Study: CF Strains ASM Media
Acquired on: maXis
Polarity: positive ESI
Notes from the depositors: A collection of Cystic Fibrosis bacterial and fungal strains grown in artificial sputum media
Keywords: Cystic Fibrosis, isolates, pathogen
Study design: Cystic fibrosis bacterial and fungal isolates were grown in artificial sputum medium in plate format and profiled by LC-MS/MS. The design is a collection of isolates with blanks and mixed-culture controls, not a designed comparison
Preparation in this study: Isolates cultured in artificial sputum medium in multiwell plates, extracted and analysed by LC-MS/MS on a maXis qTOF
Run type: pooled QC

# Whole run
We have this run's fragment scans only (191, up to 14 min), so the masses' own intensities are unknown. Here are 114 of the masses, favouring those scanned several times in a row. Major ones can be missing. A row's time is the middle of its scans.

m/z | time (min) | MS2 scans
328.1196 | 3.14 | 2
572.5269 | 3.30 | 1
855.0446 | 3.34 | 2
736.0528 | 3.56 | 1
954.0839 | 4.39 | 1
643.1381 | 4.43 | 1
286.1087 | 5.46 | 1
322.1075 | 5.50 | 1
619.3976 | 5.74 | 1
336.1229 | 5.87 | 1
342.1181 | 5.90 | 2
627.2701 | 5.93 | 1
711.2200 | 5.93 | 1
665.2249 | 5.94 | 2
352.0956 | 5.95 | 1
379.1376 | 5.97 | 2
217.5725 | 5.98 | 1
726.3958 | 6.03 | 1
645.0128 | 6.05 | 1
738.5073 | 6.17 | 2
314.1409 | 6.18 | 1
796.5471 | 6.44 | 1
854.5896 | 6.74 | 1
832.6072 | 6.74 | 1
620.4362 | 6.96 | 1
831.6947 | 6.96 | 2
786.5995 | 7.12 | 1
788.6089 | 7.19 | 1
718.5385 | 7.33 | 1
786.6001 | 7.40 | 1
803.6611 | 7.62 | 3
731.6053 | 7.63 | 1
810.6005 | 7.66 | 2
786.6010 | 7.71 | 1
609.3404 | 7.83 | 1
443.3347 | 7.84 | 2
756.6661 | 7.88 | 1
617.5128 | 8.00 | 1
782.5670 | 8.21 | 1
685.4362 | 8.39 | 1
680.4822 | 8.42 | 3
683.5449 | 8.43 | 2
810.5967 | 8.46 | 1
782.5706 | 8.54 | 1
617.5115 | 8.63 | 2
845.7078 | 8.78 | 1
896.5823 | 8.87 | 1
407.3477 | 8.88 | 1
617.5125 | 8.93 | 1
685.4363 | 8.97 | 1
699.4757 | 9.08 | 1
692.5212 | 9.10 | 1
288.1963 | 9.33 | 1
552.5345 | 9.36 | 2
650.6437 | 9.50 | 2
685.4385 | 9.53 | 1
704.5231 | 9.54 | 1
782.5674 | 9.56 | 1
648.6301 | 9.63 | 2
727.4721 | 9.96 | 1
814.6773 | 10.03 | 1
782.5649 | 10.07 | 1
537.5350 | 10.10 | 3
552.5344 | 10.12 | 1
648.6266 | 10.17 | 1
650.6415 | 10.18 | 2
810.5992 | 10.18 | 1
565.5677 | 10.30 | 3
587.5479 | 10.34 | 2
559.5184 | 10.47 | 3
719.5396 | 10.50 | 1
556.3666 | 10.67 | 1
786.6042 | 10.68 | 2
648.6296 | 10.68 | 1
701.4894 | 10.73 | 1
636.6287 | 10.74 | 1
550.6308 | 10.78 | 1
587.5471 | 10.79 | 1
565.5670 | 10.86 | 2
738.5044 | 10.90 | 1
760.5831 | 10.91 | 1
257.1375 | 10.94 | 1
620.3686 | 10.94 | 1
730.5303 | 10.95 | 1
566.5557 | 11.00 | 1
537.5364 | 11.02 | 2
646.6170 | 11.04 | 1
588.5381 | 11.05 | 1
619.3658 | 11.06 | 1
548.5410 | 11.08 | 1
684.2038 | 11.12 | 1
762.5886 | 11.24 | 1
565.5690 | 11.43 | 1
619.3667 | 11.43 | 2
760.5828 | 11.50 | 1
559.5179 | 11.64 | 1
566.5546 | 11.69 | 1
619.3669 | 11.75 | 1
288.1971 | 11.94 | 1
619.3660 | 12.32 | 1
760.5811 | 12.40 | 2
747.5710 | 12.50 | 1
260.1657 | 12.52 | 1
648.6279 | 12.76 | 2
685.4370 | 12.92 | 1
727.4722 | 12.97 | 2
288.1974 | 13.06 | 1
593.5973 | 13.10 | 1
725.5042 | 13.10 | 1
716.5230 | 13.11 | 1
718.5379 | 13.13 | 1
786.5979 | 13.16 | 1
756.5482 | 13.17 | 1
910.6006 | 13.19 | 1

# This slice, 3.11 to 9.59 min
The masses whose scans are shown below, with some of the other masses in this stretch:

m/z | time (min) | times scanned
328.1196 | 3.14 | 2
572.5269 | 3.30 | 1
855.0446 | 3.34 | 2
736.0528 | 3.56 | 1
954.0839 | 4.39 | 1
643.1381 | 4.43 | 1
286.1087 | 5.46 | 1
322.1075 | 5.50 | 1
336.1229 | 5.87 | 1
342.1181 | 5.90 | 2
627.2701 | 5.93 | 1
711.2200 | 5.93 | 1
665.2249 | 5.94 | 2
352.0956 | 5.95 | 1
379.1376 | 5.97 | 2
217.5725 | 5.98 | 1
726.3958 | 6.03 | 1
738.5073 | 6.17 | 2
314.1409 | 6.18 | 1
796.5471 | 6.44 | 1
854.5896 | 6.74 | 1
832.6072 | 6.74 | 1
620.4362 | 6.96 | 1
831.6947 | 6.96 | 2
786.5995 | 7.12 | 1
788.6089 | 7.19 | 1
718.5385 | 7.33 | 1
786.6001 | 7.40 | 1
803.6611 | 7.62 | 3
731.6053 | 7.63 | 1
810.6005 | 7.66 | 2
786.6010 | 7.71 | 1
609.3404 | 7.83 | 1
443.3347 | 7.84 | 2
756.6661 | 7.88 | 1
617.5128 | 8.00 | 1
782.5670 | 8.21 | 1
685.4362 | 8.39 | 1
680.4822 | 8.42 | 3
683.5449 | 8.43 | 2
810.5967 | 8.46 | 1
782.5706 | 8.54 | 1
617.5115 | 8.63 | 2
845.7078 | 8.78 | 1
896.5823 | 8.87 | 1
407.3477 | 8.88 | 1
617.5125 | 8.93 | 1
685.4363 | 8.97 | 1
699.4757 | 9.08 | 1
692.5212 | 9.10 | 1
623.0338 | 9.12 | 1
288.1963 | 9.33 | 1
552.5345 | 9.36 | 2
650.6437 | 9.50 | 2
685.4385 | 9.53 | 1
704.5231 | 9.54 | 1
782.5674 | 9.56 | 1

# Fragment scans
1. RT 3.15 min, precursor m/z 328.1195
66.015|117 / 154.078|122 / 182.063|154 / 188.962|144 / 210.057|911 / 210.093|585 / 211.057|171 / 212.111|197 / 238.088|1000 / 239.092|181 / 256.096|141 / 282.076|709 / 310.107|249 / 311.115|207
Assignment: Assigned product ions: 282.076 C16H12NO4+, 238.088 C15H12NO2+, 210.057 C13H8NO2+. Likely formula C18H17NO5 ([M+H]+, ion C18H18NO5+).

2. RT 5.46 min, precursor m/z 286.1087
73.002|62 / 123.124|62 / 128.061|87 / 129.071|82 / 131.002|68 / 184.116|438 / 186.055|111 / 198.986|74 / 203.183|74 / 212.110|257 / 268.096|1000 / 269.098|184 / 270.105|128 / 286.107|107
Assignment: Likely formula C16H15NO4 ([M+H]+, ion C16H16NO4+). This scan alone may not settle the call.
Chance of each structure for C16H15NO4 [M+H]+: Coumarin 343, O=C(O)c1cc2cc3c4c(c2oc1=O)CCCN4CCC3, p=0.45; O=C(O)c1c(O)c(-c2ccccc2)c(=O)n2c1CCCC2, p=0.03; not listed, p=0.52

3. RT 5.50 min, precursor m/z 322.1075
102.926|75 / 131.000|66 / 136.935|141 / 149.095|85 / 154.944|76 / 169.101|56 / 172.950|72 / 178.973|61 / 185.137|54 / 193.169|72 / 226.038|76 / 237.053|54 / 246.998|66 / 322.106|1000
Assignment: Best ion formula, uncertain: C17H17NNaO4+. Another ion of the same compound would help confirm this.

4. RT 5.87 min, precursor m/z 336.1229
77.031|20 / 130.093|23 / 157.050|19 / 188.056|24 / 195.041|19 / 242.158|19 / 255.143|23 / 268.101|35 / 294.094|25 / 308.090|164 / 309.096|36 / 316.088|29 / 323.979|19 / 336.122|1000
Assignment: The ion is C18H19NNaO4+. This scan alone may not settle the call.

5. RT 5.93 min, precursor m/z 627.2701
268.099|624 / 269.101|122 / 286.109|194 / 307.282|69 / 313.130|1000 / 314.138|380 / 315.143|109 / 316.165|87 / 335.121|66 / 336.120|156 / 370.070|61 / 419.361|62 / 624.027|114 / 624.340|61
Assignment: The ion is C36H39N2O8+. This scan alone may not settle the call.

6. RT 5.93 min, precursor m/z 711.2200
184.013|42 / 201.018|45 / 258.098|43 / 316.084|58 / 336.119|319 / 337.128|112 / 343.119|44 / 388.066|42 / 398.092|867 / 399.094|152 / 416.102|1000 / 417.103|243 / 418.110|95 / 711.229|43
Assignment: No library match. Tentative formulas, best first: C26H39N4O19+ 0.10.

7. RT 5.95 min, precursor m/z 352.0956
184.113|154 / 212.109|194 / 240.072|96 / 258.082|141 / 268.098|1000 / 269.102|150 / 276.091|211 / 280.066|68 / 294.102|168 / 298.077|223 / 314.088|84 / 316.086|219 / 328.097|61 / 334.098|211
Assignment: Fragments: 268.098 C16H14NO3+, 212.109 C14H14NO+, 184.113 C13H14N+. [M+K]+ of C18H19NO4, probably Coumarin 314, CCOC(=O)c1cc2cc3c4c(c2oc1=O)CCCN4CCC3. Likely class: Coumarins and derivatives.
Chance of each structure for C18H19NO4 [M+K]+: Coumarin 314, CCOC(=O)c1cc2cc3c4c(c2oc1=O)CCCN4CCC3, p=0.84; not listed, p=0.16

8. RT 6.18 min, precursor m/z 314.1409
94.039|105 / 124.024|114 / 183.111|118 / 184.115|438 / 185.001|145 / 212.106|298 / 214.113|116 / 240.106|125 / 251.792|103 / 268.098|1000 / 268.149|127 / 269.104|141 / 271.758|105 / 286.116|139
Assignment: Assigned ions: 268.098 C16H14NO3+, 212.106 C14H14NO+. Tentatively Coumarin 314, CCOC(=O)c1cc2cc3c4c(c2oc1=O)CCCN4CCC3 (C18H19NO4, [M+H]+). Some main peaks are unassigned, so the spectrum may be mixed.

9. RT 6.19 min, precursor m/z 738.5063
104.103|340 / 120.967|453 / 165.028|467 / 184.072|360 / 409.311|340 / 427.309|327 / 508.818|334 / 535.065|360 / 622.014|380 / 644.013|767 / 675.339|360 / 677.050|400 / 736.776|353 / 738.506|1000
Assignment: Best ion formula, uncertain: C41H73NO8P+. This scan alone may not settle the call.

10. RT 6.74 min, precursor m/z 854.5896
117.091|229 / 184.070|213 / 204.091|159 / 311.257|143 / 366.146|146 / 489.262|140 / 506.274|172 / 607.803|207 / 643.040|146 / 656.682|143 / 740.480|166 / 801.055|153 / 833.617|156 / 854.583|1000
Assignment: Best ion formula, uncertain: C45H86NNaO10P+. Another ion of the same compound would help confirm this.

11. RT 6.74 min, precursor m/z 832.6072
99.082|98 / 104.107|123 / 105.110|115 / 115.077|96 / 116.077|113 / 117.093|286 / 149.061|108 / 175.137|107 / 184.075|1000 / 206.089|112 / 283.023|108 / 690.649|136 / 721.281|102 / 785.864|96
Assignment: Fragments: 184.075 C12H10NO+, 149.061 C9H9O2+, 115.077 C6H11O2+, 104.107 C5H14NO+. Tentatively the lipid PS 39:1 (C45H86NO10P, [M+H]+).

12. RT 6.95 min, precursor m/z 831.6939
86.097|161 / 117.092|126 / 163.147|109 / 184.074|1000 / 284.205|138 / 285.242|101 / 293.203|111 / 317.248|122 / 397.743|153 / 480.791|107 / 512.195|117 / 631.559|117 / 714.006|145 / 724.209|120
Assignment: Assigned ions: 317.248 C21H33O2+, 285.242 C17H33O3+, 184.074 C5H15NO4P+, 117.092 C6H13O2+, 86.097 C5H12N+. Best ion formula, uncertain: C47H96N2O7P+.

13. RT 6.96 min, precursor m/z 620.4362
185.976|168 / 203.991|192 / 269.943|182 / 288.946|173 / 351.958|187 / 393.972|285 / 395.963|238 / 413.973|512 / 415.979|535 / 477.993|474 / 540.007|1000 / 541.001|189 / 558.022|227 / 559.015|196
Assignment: Best ion formula, uncertain: C32H62NO10+. This scan alone may not settle the call. Some main peaks are unassigned, so the spectrum may be mixed.

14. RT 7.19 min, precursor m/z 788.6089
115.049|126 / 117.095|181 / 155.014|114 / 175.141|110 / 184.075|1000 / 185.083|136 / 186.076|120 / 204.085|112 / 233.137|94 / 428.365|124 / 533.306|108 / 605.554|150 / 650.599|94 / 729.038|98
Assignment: Best ion formula, uncertain: C44H85NO8P+. What was isolated is the M+2 isotope of that ion.

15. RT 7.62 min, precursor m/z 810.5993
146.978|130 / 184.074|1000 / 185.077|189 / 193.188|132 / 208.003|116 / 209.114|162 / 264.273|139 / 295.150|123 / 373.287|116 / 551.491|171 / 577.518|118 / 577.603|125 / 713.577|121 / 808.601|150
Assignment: Assigned product ions: 295.150 C23H19+, 184.074 C5H15NO4P+. Likely the lipid PC 38:4 (C46H84NO8P, [M+H]+).

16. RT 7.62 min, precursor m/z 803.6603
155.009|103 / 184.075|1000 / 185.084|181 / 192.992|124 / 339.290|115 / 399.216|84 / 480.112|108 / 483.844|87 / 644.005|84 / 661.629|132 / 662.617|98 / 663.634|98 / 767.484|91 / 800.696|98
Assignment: Best ion formula, uncertain: C45H92N2O7P+. This scan alone may not settle the call.

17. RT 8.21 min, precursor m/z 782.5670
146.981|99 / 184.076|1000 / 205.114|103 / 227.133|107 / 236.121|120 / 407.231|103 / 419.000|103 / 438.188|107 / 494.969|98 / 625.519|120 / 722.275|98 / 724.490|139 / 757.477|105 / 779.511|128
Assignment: Assigned product ions: 724.490 C40H71NO8P+, 184.076 C12H10NO+. Likely the lipid PC 36:4 (C44H80NO8P, [M+H]+).

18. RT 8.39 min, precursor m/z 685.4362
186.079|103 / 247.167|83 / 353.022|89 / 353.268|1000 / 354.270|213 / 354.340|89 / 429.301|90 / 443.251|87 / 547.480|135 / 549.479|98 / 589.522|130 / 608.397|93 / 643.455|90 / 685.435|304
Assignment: Best ion formula, uncertain: C42H63NaO4P+. Another ion of the same compound would help confirm this.

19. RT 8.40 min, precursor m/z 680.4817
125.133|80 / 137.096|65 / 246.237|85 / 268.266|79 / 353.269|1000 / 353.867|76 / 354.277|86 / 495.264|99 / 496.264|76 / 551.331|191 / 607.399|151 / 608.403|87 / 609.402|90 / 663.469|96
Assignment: Best ion formula, uncertain: C42H67NO4P+. This scan alone may not settle the call.

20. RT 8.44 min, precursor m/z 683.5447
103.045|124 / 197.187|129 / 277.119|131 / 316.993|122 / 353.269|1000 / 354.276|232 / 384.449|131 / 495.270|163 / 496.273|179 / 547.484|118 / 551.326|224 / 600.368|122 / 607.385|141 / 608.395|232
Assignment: The ion is C38H76NaO8+. This scan alone may not settle the call. Some main peaks are unassigned, so the spectrum may be mixed.

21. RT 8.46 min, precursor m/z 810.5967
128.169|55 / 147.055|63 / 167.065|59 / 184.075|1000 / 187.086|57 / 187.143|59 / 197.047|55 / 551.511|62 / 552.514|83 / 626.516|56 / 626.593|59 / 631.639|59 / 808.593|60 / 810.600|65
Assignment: Assigned ions: 631.639 C43H83O2+, 552.514 C38H66NO+. Likely the lipid PC 38:4 (C46H84NO8P, [M+H]+).

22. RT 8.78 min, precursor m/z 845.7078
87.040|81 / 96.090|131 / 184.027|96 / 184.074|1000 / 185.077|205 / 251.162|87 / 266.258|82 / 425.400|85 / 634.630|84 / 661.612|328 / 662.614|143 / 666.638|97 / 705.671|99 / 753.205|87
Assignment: Assigned product ions: 666.638 C42H84NO4+, 634.630 C45H80N+. Tentatively the lipid PC O-40:2 (C48H94NO7P, [M+NH4]+).

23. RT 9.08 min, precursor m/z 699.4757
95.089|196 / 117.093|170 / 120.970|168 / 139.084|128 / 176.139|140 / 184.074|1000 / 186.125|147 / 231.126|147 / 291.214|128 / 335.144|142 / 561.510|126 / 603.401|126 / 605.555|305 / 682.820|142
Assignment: Best ion formula, uncertain: C37H68N2O8P+.

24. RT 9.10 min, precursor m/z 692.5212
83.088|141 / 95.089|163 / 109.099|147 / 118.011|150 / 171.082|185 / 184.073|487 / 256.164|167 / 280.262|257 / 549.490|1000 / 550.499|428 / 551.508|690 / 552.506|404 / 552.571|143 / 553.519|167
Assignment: Assigned product ions: 551.508 C35H67O4+, 550.499 C31H69NO4P+, 549.490 C35H65O4+, 184.073 C5H15NO4P+. Best ion formula, uncertain: C37H75NO8P+. Likely class: Glycerophospholipids.

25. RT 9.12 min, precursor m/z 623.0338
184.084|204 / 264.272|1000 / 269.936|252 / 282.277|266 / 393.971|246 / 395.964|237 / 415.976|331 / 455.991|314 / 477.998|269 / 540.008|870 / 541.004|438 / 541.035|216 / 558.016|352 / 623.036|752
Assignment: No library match. Formula: undetermined.

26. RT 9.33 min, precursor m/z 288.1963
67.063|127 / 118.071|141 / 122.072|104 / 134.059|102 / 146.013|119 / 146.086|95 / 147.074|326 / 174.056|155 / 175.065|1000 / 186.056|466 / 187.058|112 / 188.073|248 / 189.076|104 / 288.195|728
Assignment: The ion is C18H26NO2+. This scan alone may not settle the call. Some main peaks are unassigned, so the spectrum may be mixed.

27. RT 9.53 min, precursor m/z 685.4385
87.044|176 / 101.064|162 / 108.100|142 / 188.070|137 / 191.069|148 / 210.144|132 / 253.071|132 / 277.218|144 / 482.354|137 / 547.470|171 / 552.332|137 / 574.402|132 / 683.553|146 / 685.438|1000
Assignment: The ion is C42H63NaO4P+. Another ion of the same compound would help confirm this.

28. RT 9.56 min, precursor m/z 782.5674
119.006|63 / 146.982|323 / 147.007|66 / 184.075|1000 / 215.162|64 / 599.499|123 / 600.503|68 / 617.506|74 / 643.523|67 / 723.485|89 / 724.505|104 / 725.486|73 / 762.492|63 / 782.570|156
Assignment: Assigned product ions: 643.523 C41H72O3P+, 617.506 C39H70O3P+. Best ion formula, uncertain: C44H81NO8P+.

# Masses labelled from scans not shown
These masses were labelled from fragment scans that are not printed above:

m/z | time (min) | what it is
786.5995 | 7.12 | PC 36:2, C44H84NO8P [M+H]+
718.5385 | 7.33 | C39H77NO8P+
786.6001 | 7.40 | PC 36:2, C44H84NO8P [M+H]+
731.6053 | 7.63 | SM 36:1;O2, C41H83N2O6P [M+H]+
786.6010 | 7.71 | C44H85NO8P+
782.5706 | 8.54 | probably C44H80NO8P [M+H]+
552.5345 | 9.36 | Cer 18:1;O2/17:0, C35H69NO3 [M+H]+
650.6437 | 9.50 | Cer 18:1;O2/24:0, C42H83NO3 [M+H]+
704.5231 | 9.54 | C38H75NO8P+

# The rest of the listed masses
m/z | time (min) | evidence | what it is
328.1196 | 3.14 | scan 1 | probably C18H17NO5 [M+H]+
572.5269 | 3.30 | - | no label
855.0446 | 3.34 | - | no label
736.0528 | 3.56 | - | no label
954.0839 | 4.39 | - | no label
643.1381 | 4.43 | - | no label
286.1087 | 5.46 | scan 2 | probably C16H15NO4 [M+H]+
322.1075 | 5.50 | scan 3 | tentatively C17H17NNaO4+
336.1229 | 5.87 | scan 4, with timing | probably [M+Na]+ of the molecule that gives 352.0956 (likely Coumarin 314), usually a lab contaminant
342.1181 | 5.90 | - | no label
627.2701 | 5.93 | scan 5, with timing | probably [2M+H]+ of the molecule that gives 352.0956 (likely Coumarin 314), usually a lab contaminant
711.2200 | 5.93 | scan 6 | no label
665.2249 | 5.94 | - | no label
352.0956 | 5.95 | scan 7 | likely Coumarin 314, C18H19NO4 [M+K]+, usually a lab contaminant
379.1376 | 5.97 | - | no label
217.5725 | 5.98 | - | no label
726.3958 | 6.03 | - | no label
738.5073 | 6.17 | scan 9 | tentatively C41H73NO8P+
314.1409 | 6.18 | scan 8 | tentatively Coumarin 314, C18H19NO4 [M+H]+ (the spectrum may be mixed), usually a lab contaminant
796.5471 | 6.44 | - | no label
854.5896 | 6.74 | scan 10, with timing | probably [M+Na]+ of the molecule that gives 832.6072 (tentatively PS 39:1)
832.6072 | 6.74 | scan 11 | tentatively PS 39:1, C45H86NO10P [M+H]+
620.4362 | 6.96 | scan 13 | tentatively C32H62NO10+ (the spectrum may be mixed)
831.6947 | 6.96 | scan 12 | tentatively C47H96N2O7P+
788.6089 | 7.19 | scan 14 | perhaps an isotope peak of C44H85NO8P+
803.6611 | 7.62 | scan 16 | tentatively C45H92N2O7P+
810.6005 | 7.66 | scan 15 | likely PC 38:4, C46H84NO8P [M+H]+
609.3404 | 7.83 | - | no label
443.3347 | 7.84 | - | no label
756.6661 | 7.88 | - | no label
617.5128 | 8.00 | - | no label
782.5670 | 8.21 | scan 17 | likely PC 36:4, C44H80NO8P [M+H]+
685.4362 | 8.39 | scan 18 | tentatively C42H63NaO4P+
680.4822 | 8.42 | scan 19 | tentatively C42H67NO4P+
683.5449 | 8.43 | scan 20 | probably C38H76NaO8+ (the spectrum may be mixed)
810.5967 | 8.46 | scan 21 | likely PC 38:4, C46H84NO8P [M+H]+
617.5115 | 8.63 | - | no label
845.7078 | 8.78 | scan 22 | tentatively PC O-40:2, C48H94NO7P [M+NH4]+
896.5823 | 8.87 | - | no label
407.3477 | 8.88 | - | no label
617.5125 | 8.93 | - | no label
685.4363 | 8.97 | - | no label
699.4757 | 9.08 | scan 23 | tentatively C37H68N2O8P+
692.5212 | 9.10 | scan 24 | tentatively C37H75NO8P+
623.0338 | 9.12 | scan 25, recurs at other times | no label (perhaps background, or a peak's tail)
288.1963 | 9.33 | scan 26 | probably C18H26NO2+ (the spectrum may be mixed)
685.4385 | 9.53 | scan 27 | probably C42H63NaO4P+
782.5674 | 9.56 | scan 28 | tentatively C44H81NO8P+

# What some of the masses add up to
- At 5.95 min, 3 masses probably come from one molecule, likely Coumarin 314 (C18H19NO4), usually a lab contaminant: 352.0956 [M+K]+, 336.1229 [M+Na]+ and 627.2701 [2M+H]+.
- At 6.74 min, 2 masses probably come from one molecule, tentatively PS 39:1 (C45H86NO10P): 832.6072 [M+H]+ and 854.5896 [M+Na]+.